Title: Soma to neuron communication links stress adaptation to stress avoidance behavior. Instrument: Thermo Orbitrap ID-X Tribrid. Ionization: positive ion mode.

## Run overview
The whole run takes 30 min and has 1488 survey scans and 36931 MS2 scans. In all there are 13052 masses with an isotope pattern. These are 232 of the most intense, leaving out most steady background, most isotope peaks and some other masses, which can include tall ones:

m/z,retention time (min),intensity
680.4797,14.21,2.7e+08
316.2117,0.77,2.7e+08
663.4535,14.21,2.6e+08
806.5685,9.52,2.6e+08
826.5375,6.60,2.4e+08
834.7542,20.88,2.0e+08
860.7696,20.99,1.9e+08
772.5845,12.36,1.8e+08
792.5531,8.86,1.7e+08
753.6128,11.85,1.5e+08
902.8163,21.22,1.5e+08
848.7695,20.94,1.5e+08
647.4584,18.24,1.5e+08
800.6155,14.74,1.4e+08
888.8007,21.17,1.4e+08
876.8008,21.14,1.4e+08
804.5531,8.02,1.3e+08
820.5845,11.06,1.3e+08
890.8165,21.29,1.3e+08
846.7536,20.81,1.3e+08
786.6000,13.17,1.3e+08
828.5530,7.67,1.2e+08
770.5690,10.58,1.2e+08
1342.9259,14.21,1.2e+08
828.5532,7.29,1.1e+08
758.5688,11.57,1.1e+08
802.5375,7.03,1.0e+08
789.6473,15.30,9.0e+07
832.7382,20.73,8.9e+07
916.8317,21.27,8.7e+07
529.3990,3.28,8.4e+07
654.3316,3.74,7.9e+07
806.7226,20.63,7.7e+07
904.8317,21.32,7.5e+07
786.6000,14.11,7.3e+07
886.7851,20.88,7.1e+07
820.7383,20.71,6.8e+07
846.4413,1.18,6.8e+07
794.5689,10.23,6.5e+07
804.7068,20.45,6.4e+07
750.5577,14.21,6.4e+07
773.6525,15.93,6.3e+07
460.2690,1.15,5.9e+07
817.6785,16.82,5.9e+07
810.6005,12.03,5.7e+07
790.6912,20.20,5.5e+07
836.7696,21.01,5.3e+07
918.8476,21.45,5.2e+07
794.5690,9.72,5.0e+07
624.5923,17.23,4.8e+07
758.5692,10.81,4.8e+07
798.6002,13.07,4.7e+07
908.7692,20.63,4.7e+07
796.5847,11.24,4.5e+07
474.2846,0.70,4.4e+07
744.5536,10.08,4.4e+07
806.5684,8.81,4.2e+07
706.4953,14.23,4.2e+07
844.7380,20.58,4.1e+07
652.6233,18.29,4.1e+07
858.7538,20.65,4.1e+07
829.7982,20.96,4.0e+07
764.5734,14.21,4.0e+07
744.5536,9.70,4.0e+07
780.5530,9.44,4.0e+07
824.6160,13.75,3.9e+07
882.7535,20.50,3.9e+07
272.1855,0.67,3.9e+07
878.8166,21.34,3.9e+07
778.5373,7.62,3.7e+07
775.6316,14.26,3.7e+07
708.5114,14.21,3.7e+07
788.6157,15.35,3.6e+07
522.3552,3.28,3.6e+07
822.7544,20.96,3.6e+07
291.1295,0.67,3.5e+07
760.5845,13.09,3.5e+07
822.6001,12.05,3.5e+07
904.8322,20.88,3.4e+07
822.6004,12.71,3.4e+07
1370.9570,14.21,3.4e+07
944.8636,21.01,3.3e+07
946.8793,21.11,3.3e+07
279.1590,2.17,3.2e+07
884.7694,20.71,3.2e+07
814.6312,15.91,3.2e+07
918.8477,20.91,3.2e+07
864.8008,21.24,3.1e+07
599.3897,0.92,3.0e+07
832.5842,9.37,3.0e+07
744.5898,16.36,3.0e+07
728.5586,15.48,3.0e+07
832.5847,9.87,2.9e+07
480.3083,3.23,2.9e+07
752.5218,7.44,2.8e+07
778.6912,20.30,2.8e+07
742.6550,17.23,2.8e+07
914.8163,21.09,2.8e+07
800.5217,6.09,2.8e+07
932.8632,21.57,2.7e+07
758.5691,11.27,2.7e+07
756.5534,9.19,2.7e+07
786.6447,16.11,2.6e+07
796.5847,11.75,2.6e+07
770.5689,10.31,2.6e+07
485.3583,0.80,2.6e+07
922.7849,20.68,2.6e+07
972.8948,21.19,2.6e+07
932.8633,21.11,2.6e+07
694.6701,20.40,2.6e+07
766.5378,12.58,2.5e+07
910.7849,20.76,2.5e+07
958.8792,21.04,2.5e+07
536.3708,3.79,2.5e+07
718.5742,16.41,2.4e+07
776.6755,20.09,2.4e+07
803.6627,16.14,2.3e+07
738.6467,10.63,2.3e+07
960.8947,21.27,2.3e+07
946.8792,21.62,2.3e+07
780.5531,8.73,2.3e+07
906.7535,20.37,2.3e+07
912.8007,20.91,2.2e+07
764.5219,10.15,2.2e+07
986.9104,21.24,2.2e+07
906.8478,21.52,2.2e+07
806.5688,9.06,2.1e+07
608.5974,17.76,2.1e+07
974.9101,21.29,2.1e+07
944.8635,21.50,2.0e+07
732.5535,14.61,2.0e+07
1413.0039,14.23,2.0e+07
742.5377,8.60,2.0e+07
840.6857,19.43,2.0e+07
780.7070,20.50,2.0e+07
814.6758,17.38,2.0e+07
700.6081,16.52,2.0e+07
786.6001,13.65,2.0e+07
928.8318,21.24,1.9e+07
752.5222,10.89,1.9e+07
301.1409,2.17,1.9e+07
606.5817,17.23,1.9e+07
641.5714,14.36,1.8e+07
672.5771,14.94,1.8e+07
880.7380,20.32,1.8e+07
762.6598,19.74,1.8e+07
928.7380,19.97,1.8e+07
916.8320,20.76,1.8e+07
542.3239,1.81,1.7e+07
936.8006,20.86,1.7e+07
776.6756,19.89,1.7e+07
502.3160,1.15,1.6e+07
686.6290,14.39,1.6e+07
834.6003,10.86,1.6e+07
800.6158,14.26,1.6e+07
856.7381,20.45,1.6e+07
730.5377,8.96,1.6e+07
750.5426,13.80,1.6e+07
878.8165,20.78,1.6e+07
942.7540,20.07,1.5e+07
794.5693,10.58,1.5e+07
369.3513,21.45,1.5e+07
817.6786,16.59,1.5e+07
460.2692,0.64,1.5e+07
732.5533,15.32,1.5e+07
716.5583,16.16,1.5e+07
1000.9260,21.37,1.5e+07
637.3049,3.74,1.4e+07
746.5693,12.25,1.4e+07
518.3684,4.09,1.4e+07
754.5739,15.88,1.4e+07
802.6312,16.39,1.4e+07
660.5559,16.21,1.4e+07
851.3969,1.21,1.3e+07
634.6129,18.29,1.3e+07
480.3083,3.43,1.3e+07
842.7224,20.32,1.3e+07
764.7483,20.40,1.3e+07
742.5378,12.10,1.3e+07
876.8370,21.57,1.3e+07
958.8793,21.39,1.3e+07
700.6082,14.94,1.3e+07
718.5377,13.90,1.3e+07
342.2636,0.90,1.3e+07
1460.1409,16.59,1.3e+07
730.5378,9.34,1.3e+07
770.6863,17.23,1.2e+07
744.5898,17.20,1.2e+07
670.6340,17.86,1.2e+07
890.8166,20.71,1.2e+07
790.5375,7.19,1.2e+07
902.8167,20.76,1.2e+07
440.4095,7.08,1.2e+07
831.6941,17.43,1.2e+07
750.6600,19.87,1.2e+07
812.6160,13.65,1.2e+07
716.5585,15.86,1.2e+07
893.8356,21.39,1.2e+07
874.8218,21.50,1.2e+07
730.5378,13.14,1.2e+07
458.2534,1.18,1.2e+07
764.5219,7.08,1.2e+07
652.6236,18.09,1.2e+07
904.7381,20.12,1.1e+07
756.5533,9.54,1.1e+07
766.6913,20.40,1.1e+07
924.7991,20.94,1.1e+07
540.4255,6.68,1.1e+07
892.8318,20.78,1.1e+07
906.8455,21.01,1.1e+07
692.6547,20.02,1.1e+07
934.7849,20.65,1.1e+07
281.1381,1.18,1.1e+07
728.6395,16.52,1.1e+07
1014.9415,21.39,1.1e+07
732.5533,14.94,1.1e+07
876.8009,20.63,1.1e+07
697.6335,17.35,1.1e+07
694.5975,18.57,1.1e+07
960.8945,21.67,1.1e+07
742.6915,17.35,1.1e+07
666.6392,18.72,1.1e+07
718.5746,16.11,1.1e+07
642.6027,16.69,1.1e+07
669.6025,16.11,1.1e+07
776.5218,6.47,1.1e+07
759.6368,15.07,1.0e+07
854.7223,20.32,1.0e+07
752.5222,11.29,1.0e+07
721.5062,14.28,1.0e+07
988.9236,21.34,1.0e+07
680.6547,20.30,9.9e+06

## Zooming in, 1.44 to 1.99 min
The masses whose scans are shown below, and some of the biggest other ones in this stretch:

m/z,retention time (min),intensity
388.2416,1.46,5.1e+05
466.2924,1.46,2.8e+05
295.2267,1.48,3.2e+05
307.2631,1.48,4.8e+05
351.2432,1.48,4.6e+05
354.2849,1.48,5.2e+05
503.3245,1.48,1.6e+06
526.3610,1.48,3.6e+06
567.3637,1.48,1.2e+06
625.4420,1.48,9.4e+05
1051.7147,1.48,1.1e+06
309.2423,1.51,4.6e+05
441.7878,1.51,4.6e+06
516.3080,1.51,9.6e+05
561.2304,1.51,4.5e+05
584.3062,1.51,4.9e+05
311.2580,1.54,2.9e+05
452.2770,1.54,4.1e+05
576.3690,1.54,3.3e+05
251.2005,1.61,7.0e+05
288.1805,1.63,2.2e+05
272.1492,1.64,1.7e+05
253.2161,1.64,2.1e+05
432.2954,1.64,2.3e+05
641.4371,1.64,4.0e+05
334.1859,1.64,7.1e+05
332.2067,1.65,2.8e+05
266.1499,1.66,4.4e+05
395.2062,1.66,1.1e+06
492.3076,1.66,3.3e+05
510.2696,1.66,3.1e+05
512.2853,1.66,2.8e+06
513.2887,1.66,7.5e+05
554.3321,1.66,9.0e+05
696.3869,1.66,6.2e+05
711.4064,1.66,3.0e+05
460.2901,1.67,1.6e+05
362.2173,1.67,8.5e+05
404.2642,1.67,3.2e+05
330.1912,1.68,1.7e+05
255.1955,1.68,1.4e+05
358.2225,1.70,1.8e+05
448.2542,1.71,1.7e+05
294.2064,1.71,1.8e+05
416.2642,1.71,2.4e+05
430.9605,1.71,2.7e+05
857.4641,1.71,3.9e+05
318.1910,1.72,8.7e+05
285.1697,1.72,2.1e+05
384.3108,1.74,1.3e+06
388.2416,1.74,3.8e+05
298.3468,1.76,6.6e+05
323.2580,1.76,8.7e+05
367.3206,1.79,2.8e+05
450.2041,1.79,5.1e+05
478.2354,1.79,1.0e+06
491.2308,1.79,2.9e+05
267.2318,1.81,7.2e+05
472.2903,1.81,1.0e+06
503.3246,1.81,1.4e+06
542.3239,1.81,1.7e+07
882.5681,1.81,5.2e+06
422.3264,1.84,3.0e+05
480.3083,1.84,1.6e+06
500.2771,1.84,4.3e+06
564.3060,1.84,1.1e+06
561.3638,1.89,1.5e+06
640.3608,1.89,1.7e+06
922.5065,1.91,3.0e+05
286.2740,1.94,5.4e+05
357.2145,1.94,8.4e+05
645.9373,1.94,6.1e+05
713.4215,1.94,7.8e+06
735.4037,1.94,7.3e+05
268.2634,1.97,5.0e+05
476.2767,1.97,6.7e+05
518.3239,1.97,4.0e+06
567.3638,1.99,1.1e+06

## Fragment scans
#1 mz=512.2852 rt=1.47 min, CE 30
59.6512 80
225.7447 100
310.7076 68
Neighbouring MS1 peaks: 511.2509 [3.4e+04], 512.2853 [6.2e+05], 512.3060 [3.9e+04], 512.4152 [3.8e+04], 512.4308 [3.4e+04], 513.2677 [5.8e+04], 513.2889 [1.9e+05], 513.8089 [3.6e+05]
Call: Tentative composition C26H42NO9+. A better scan would help confirm this. Some main peaks are unassigned, so the spectrum may be mixed.

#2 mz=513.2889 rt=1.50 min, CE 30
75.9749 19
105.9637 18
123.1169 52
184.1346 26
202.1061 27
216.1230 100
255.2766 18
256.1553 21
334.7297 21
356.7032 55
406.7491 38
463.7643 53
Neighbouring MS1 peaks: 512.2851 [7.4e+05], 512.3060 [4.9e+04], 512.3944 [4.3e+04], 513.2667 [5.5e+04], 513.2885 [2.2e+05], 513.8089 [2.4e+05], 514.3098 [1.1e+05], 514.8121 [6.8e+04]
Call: Tentative composition C26H42NO9+. What was isolated is the M+1 isotope of that ion. The spectrum may be mixed.

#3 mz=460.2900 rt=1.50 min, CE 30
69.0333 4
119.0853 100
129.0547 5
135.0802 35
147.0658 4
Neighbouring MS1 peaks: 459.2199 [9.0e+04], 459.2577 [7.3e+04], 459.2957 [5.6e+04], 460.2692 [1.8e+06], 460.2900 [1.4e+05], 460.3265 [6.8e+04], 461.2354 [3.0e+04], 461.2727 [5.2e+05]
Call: Tentative composition C23H42NO8+. This spectrum alone may not be enough to confirm it. Estimated probability 0.52. The spectrum may be mixed.
Fragment ions:
- 69.0333: C4H5O+
- 119.0853: C9H11+
- 129.0547: C6H9O3+
- 135.0802: C9H11O+
- 147.0658: C6H11O4+

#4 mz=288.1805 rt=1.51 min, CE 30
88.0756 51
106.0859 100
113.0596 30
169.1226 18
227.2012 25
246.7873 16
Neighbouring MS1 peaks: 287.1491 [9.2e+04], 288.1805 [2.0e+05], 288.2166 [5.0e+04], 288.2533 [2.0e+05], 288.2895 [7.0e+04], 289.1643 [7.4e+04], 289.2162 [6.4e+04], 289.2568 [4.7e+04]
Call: Composition C14H26NO5+; not identified further. A better scan would help confirm this. Estimated probability 0.94. The spectrum may be mixed.
Fragment ions:
- 88.0756: C4H10NO+
- 106.0859: C4H12NO2+
- 113.0596: C6H9O2+
- 169.1226: C10H17O2+

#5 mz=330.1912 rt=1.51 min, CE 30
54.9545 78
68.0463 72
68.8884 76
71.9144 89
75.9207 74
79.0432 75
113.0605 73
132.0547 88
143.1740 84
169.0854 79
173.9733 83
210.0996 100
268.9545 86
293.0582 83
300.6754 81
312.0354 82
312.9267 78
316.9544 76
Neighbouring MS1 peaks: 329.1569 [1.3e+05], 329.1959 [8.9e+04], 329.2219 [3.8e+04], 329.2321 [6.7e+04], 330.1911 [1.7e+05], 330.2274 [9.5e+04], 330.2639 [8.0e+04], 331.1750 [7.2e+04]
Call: Tentative composition C16H28NO6+. A better scan would help confirm this. Some main peaks are unassigned, so the spectrum may be mixed. The spectrum may be mixed.

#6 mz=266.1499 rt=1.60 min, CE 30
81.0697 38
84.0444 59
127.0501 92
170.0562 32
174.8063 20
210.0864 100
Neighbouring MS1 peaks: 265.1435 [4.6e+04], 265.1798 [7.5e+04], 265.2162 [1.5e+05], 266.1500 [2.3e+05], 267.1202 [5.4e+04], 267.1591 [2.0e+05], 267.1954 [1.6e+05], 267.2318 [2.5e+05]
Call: C13H20N3O3+; most likely C13H19N3O3 as [M+H]+. No structure assigned. Estimated probability 0.77.
Fragment ions:
- 81.0697: C6H9+
- 84.0444: C4H6NO+
- 127.0501: C5H7N2O2+
- 170.0562: C6H8N3O3+ (loss of C7H12)
- 210.0864: C9H12N3O3+ (loss of C4H8)
Possible structures for C13H19N3O3 [M+H]+ (probability):
- C=CCn1c(=O)n(CC=C)c(=O)n(C(C)(C)C)c1=O (in silico) 0.10
- 1-butyl-3,5-bis(prop-2-enyl)-1,3,5-triazinane-2,4,6-trione, C=CCn1c(=O)n(CC=C)c(=O)n(CCCC)c1=O 0.04
- other 0.86

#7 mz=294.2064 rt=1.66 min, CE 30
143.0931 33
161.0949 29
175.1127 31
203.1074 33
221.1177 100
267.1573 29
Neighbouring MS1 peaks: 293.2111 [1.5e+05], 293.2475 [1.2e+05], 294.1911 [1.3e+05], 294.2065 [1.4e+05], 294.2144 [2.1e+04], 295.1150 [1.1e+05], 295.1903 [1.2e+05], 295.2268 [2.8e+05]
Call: Composition C17H28NO3+; not identified further. Estimated probability 0.99. Class: Benzene and substituted derivatives.
Fragment ions:
- 161.0949: C11H13O+
- 221.1177: C13H17O3+ (loss of C4H11N)

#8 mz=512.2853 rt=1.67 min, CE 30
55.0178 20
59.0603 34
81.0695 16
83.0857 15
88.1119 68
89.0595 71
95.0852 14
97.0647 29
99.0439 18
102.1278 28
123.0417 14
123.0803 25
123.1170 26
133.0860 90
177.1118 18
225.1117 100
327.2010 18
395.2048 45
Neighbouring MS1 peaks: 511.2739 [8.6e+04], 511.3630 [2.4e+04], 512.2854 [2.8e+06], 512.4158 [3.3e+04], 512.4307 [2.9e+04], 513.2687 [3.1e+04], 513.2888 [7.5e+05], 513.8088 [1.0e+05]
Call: Tentative composition C26H42NO9+. Estimated probability 0.81.
Fragment ions:
- 55.0178: C3H3O+
- 81.0695: C6H9+
- 83.0857: C6H11+
- 89.0595: C4H9O2+
- 95.0852: C7H11+
- 97.0647: C6H9O+
- 99.0439: C5H7O2+
- 123.0803: C8H11O+
- 123.1170: C9H15+
- 133.0860: C6H13O3+
- 177.1118: C8H17O4+
- 225.1117: C12H17O4+
- 327.2010: C14H31O8+
- 395.2048: C21H31O7+

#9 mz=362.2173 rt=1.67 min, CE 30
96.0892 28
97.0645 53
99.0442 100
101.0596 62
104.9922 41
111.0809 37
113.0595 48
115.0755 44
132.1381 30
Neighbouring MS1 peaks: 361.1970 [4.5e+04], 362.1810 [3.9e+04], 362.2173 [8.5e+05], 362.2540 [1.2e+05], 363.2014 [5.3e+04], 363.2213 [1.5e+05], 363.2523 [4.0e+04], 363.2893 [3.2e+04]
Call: Composition C17H32NO7+; not identified further. Estimated probability 0.97.
Fragment ions:
- 97.0645: C6H9O+
- 99.0442: C5H7O2+
- 101.0596: C5H9O2+
- 111.0809: C7H11O+
- 113.0595: C6H9O2+
- 115.0755: C6H11O2+

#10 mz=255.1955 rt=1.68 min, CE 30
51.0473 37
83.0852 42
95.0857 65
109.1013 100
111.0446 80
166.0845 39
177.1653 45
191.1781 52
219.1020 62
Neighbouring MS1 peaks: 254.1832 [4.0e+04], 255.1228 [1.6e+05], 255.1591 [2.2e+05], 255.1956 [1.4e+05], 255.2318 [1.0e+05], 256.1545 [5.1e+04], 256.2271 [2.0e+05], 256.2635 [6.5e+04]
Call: Composition C15H27O3+; not identified further. Estimated probability 0.93.
Fragment ions:
- 83.0852: C6H11+
- 95.0857: C7H11+
- 109.1013: C8H13+
- 111.0446: C6H7O2+
- 191.1781: C14H23+ (loss of CH2O2 + H2O)
Possible structures for C15H26O3 [M+H]+ (probability):
- 2-cyclohexyl-2-hydroxy-2-(2-methylcyclohexyl)acetic acid, CC1CCCCC1C(O)(C(=O)O)C1CCCCC1 0.16
- 2-cyclohexyl-2-hydroxy-2-(3-methylcyclohexyl)acetic acid, CC1CCCC(C(O)(C(=O)O)C2CCCCC2)C1 0.09
- 2-cyclohexyl-2-(1-hydroxycyclohexyl)propanoic acid, CC(C(=O)O)(C1CCCCC1)C1(O)CCCCC1 0.04
- other 0.71

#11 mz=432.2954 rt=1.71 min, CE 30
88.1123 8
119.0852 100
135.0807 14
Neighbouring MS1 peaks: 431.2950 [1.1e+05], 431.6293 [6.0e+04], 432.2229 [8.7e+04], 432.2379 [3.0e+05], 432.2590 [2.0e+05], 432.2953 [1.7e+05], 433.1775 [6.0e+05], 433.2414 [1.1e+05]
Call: Ranked ion formulas (unconfirmed): C22H42NO7+ 0.78. Under C22H42NO7+: fragments: 135.0807 C9H11O+, 119.0852 C9H11+, 88.1123 C5H14N+. The spectrum may be mixed.

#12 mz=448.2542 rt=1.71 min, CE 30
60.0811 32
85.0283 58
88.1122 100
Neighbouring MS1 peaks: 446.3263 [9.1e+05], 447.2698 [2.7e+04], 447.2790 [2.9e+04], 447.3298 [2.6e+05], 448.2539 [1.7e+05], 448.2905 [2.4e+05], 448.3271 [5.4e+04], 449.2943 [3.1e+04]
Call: Tentative composition C21H38NO9+. This ion alone may not settle the call. Estimated probability 0.80. The spectrum may be mixed.
Fragment ions:
- 60.0811: C3H10N+
- 85.0283: C4H5O2+
- 88.1122: C5H14N+

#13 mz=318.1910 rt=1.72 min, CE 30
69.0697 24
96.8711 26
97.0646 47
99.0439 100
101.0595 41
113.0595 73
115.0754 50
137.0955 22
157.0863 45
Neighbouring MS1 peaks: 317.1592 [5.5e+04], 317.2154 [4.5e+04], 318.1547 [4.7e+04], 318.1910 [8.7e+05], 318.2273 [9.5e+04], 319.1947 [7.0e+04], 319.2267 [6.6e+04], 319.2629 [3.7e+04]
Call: C15H28NO6+; most likely C15H24O6 as [M+NH4]+. No structure assigned. Estimated probability 0.89.
Fragment ions:
- 69.0697: C5H9+
- 97.0646: C6H9O+
- 99.0439: C5H7O2+
- 101.0595: C5H9O2+
- 113.0595: C6H9O2+
- 115.0754: C6H11O2+
- 137.0955: C9H13O+
- 157.0863: C8H13O3+

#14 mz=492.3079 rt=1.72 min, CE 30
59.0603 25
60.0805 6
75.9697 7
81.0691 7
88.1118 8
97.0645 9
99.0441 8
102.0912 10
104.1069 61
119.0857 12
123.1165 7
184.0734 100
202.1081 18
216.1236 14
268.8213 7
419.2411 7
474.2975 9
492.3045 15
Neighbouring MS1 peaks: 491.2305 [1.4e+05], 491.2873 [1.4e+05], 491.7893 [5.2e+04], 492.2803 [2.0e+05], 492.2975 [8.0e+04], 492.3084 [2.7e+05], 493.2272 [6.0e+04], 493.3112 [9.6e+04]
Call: A weak lead: LPC 16:2, C24H46NO7P, [M+H]+. Estimated probability 0.57. The spectrum may be mixed.
Fragment ions:
- 60.0805: C3H10N+
- 81.0691: C6H9+
- 88.1118: C5H14N+
- 97.0645: C6H9O+
- 99.0441: C5H7O2+
- 102.0912: C5H12NO+
- 104.1069: C5H14NO+
- 119.0857: C9H11+
- 123.1165: C9H15+
- 184.0734: C5H15NO4P+
- 216.1236: C10H18NO4+
- 474.2975: C24H45NO6P+ (loss of H2O)
- 492.3045: C24H47NO7P+ precursor

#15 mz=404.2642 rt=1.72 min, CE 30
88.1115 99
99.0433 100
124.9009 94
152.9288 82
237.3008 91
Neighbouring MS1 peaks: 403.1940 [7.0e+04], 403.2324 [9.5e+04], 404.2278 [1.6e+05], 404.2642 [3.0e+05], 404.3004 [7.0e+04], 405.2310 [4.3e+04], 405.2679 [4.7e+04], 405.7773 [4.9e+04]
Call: Tentative composition C20H38NO7+. A better scan would help confirm this. Some main peaks are unassigned, so the spectrum may be mixed.

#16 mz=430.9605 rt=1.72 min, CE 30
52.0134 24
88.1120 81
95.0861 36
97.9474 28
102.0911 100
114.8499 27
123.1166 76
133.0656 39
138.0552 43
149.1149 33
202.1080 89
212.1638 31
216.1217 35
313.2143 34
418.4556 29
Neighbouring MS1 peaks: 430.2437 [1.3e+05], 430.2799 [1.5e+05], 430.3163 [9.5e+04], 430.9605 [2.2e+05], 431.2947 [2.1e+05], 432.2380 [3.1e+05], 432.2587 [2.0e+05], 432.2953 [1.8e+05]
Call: Low-mass fragments fit 123.1166 C9H15+, 102.0911 C5H12NO+, 88.1120 C5H14N+. The spectrum may be mixed.

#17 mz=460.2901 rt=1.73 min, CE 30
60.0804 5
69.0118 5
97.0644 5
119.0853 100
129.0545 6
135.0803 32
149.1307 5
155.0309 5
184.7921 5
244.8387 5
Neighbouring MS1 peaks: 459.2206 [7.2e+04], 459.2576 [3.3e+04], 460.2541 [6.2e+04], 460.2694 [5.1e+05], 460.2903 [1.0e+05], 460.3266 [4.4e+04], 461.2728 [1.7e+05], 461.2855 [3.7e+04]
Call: Ranked ion formulas (unconfirmed): C23H42NO8+ 0.88. The first would be C23H38O8 as [M+NH4]+. Under C23H42NO8+: fragments: 135.0803 C9H11O+, 129.0545 C6H9O3+, 119.0853 C9H11+, 97.0644 C6H9O+. The spectrum may be mixed.

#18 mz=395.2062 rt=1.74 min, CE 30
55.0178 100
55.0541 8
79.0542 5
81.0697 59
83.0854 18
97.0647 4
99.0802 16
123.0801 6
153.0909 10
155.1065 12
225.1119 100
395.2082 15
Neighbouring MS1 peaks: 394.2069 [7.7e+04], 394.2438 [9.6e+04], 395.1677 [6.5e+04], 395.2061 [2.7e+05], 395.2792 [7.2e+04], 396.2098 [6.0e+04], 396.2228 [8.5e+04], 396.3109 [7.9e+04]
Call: Elutes with scan 8, whose fragments include this mass, so it may be a piece formed before the scan. Without that clue: Tentative composition C21H31O7+. Estimated probability 0.85.
Fragment ions:
- 55.0178: C3H3O+
- 55.0541: C4H7+
- 79.0542: C6H7+
- 81.0697: C6H9+
- 83.0854: C6H11+
- 97.0647: C6H9O+
- 99.0802: C6H11O+
- 123.0801: C8H11O+
- 153.0909: C9H13O2+
- 155.1065: C9H15O2+
- 225.1119: C12H17O4+
- 395.2082: C21H31O7+ precursor

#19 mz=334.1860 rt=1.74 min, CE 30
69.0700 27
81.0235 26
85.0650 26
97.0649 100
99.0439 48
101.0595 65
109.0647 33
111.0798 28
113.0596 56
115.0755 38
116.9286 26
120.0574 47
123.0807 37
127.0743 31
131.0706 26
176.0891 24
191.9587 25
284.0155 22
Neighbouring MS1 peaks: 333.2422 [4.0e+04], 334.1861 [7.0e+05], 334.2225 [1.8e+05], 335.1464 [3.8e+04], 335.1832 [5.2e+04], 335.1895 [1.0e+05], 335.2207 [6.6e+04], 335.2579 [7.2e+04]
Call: C15H28NO7+; most likely C15H24O7 as [M+NH4]+. No structure assigned. A better scan would help confirm this. Estimated probability 0.75.
Fragment ions:
- 69.0700: C5H9+
- 85.0650: C5H9O+
- 97.0649: C6H9O+
- 99.0439: C5H7O2+
- 101.0595: C5H9O2+
- 109.0647: C7H9O+
- 111.0798: C7H11O+
- 113.0596: C6H9O2+
- 115.0755: C6H11O2+
- 120.0574: C8H8O+•
- 123.0807: C8H11O+
- 127.0743: C7H11O2+
- 131.0706: C6H11O3+

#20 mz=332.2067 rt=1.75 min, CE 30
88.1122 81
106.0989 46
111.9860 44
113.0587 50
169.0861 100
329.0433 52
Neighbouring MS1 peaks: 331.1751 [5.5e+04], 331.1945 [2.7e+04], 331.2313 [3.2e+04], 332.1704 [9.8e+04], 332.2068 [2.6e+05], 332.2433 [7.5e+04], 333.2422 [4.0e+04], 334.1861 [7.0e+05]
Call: Tentative composition C16H30NO6+. A better scan would help confirm this. Estimated probability 0.83.
Fragment ions:
- 88.1122: C5H14N+
- 113.0587: C6H9O2+
- 169.0861: C9H13O3+

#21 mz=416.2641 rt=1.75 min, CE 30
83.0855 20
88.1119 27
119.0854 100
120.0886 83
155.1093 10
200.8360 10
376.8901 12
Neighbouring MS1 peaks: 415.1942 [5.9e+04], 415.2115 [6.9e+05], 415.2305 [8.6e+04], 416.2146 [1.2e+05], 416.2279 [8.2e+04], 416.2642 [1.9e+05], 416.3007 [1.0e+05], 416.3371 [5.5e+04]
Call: Low-mass fragments fit 119.0854 C9H11+, 88.1119 C5H14N+, 83.0855 C6H11+. The spectrum may be mixed.

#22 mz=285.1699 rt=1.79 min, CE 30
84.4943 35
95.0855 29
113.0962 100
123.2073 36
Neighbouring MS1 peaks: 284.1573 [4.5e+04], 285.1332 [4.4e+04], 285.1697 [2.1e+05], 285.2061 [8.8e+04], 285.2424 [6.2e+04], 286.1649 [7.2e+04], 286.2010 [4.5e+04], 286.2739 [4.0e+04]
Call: Composition C15H25O5+; not identified further. A better scan would help confirm this. Estimated probability 0.98. The spectrum may be mixed.
Fragment ions:
- 95.0855: C7H11+
- 113.0962: C7H13O+
Possible structures for C15H24O5 [M+H]+ (probability):
- Dihydroartemisinin, CC1CCC2C(C)C(O)OC3OC4(C)CCC1C32OO4 0.08
- O=C(OCC1CCCC(O)C1)OCC1CCC2OC2C1 0.03
- other 0.89

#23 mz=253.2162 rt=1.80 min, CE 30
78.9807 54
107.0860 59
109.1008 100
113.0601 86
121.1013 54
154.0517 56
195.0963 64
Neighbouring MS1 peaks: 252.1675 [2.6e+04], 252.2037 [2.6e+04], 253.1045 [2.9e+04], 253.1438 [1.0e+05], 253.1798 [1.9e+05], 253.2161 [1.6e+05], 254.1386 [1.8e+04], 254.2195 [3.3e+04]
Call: Tentative composition C16H29O2+. Estimated probability 0.76. The spectrum may be mixed.
Fragment ions:
- 107.0860: C8H11+
- 109.1008: C8H13+
- 113.0601: C6H9O2+
- 121.1013: C9H13+

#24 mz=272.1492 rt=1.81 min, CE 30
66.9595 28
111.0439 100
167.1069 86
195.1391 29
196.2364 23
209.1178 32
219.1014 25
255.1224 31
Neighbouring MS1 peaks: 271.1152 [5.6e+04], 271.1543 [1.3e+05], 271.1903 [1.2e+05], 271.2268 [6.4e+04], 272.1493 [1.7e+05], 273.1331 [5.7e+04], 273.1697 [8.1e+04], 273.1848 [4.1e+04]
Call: Tentative composition C13H22NO5+. Estimated probability 0.83.
Fragment ions:
- 111.0439: C6H7O2+
- 167.1069: C10H15O2+
- 219.1014: C13H15O3+ (loss of 2 H2O + NH3)
- 255.1224: C13H19O5+ (loss of NH3)

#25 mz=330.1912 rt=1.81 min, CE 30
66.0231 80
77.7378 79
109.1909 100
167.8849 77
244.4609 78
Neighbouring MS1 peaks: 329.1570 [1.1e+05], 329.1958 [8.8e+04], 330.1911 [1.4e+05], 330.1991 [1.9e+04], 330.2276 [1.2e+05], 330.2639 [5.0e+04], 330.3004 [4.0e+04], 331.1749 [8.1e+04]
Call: Tentative composition C16H28NO6+. A better scan would help confirm this. Some main peaks are unassigned, so the spectrum may be mixed. The spectrum may be mixed.

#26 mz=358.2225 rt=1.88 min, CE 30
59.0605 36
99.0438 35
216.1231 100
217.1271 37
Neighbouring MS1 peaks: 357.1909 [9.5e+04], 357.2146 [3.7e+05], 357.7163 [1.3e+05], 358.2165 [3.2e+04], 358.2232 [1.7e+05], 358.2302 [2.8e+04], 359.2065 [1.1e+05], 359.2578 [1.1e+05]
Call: Tentative composition C18H32NO6+. A better scan would help confirm this. Estimated probability 0.88. The spectrum may be mixed.
Fragment ions:
- 99.0438: C5H7O2+
- 216.1231: C10H18NO4+

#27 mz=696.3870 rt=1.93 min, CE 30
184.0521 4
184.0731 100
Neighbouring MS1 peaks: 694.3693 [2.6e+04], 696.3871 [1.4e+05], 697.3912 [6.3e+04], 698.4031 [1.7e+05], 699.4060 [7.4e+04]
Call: Tentative composition C34H60NNaO10P+. This ion alone may not settle the call. Estimated probability 0.58.

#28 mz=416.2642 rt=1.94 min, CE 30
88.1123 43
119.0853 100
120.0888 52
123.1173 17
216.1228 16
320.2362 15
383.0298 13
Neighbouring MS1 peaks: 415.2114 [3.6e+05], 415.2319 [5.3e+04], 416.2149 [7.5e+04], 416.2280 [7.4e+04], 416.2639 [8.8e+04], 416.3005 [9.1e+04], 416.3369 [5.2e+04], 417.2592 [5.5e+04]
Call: Low-mass fragments fit 119.0853 C9H11+, 88.1123 C5H14N+. The spectrum may be mixed.

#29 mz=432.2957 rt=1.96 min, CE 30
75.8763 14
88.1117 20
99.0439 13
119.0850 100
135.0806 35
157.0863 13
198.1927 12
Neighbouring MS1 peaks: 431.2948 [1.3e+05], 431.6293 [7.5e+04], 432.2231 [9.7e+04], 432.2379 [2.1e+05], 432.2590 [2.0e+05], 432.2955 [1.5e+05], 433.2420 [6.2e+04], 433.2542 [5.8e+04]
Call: Ranked ion formulas (unconfirmed): C22H42NO7+ 0.78. Under C22H42NO7+: peaks explained: 157.0863 C8H13O3+, 135.0806 C9H11O+, 119.0850 C9H11+, 99.0439 C5H7O2+, 88.1117 C5H14N+. The spectrum may be mixed.

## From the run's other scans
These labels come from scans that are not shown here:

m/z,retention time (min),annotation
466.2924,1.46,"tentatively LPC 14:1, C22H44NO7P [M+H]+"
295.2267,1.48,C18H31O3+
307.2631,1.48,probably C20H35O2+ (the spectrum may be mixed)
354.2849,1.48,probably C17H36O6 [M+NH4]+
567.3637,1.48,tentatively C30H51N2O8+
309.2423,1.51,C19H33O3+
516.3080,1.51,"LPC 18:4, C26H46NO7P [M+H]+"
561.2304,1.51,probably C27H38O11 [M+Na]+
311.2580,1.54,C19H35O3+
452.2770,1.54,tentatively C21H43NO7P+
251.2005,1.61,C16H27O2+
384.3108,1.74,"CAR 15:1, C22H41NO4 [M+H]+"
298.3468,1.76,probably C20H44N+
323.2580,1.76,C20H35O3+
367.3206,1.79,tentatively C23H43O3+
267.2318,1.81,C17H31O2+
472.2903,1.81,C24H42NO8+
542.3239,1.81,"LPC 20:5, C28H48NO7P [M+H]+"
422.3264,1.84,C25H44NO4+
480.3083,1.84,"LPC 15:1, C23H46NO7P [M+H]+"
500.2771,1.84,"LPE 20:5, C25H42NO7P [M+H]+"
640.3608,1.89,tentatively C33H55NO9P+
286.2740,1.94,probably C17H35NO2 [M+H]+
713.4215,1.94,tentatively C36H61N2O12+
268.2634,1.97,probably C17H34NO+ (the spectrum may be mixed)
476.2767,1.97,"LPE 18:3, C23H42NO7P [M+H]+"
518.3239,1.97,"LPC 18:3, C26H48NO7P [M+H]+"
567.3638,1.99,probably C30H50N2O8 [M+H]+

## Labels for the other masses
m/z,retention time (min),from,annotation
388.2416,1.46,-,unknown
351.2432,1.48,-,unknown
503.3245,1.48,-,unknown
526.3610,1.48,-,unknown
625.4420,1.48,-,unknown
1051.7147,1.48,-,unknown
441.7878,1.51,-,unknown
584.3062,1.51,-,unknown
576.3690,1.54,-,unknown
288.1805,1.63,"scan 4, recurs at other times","probably C14H26NO5+ (the spectrum may be mixed) (perhaps background, or a peak's tail)"
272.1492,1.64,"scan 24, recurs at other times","tentatively C13H22NO5+ (perhaps background, or a peak's tail)"
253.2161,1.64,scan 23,tentatively C16H29O2+ (the spectrum may be mixed)
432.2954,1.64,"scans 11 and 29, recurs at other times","unknown (perhaps background, or a peak's tail)"
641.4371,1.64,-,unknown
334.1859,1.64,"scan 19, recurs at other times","probably C15H24O7 [M+NH4]+ (perhaps background, or a peak's tail)"
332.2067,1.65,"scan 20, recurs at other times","tentatively C16H30NO6+ (perhaps background, or a peak's tail)"
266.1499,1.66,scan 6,probably C13H19N3O3 [M+H]+
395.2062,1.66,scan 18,tentatively C21H31O7+
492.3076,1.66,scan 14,"tentatively LPC 16:2, C24H46NO7P [M+H]+ (the spectrum may be mixed)"
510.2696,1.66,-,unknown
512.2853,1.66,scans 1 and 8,tentatively C26H42NO9+ (the spectrum may be mixed)
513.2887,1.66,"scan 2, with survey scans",probably an isotope peak of 512.2853
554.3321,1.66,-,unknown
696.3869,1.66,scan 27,tentatively C34H60NNaO10P+
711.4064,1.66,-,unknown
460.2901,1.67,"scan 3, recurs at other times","tentatively C23H42NO8+ (the spectrum may be mixed) (perhaps background, or a peak's tail)"
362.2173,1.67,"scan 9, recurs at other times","C17H32NO7+ (perhaps background, or a peak's tail)"
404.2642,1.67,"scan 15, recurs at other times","tentatively C20H38NO7+ (the spectrum may be mixed) (perhaps background, or a peak's tail)"
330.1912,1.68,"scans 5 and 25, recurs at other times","tentatively C16H28NO6+ (the spectrum may be mixed) (perhaps background, or a peak's tail)"
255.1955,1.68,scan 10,C15H27O3+
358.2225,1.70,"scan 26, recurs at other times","tentatively C18H32NO6+ (the spectrum may be mixed) (perhaps background, or a peak's tail)"
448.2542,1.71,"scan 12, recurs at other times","tentatively C21H38NO9+ (the spectrum may be mixed) (perhaps background, or a peak's tail)"
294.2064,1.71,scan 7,C17H28NO3+
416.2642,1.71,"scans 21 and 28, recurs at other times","unknown (perhaps background, or a peak's tail)"
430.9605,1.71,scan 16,unknown
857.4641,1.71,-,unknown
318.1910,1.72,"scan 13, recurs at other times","probably C15H24O6 [M+NH4]+ (perhaps background, or a peak's tail)"
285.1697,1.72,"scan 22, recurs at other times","probably C15H25O5+ (the spectrum may be mixed) (perhaps background, or a peak's tail)"
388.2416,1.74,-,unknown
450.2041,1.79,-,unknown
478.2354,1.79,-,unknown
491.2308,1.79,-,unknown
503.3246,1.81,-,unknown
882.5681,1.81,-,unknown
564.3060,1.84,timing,probably [M+Na]+ of the molecule that gives 542.3239 (LPC 20:5)
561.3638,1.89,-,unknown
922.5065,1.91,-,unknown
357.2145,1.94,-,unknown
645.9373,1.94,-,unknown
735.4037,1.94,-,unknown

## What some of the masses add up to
- At 1.81 min, 2 masses probably come from one molecule, LPC 20:5 (C28H48NO7P): 542.3239 [M+H]+ and 564.3060 [M+Na]+.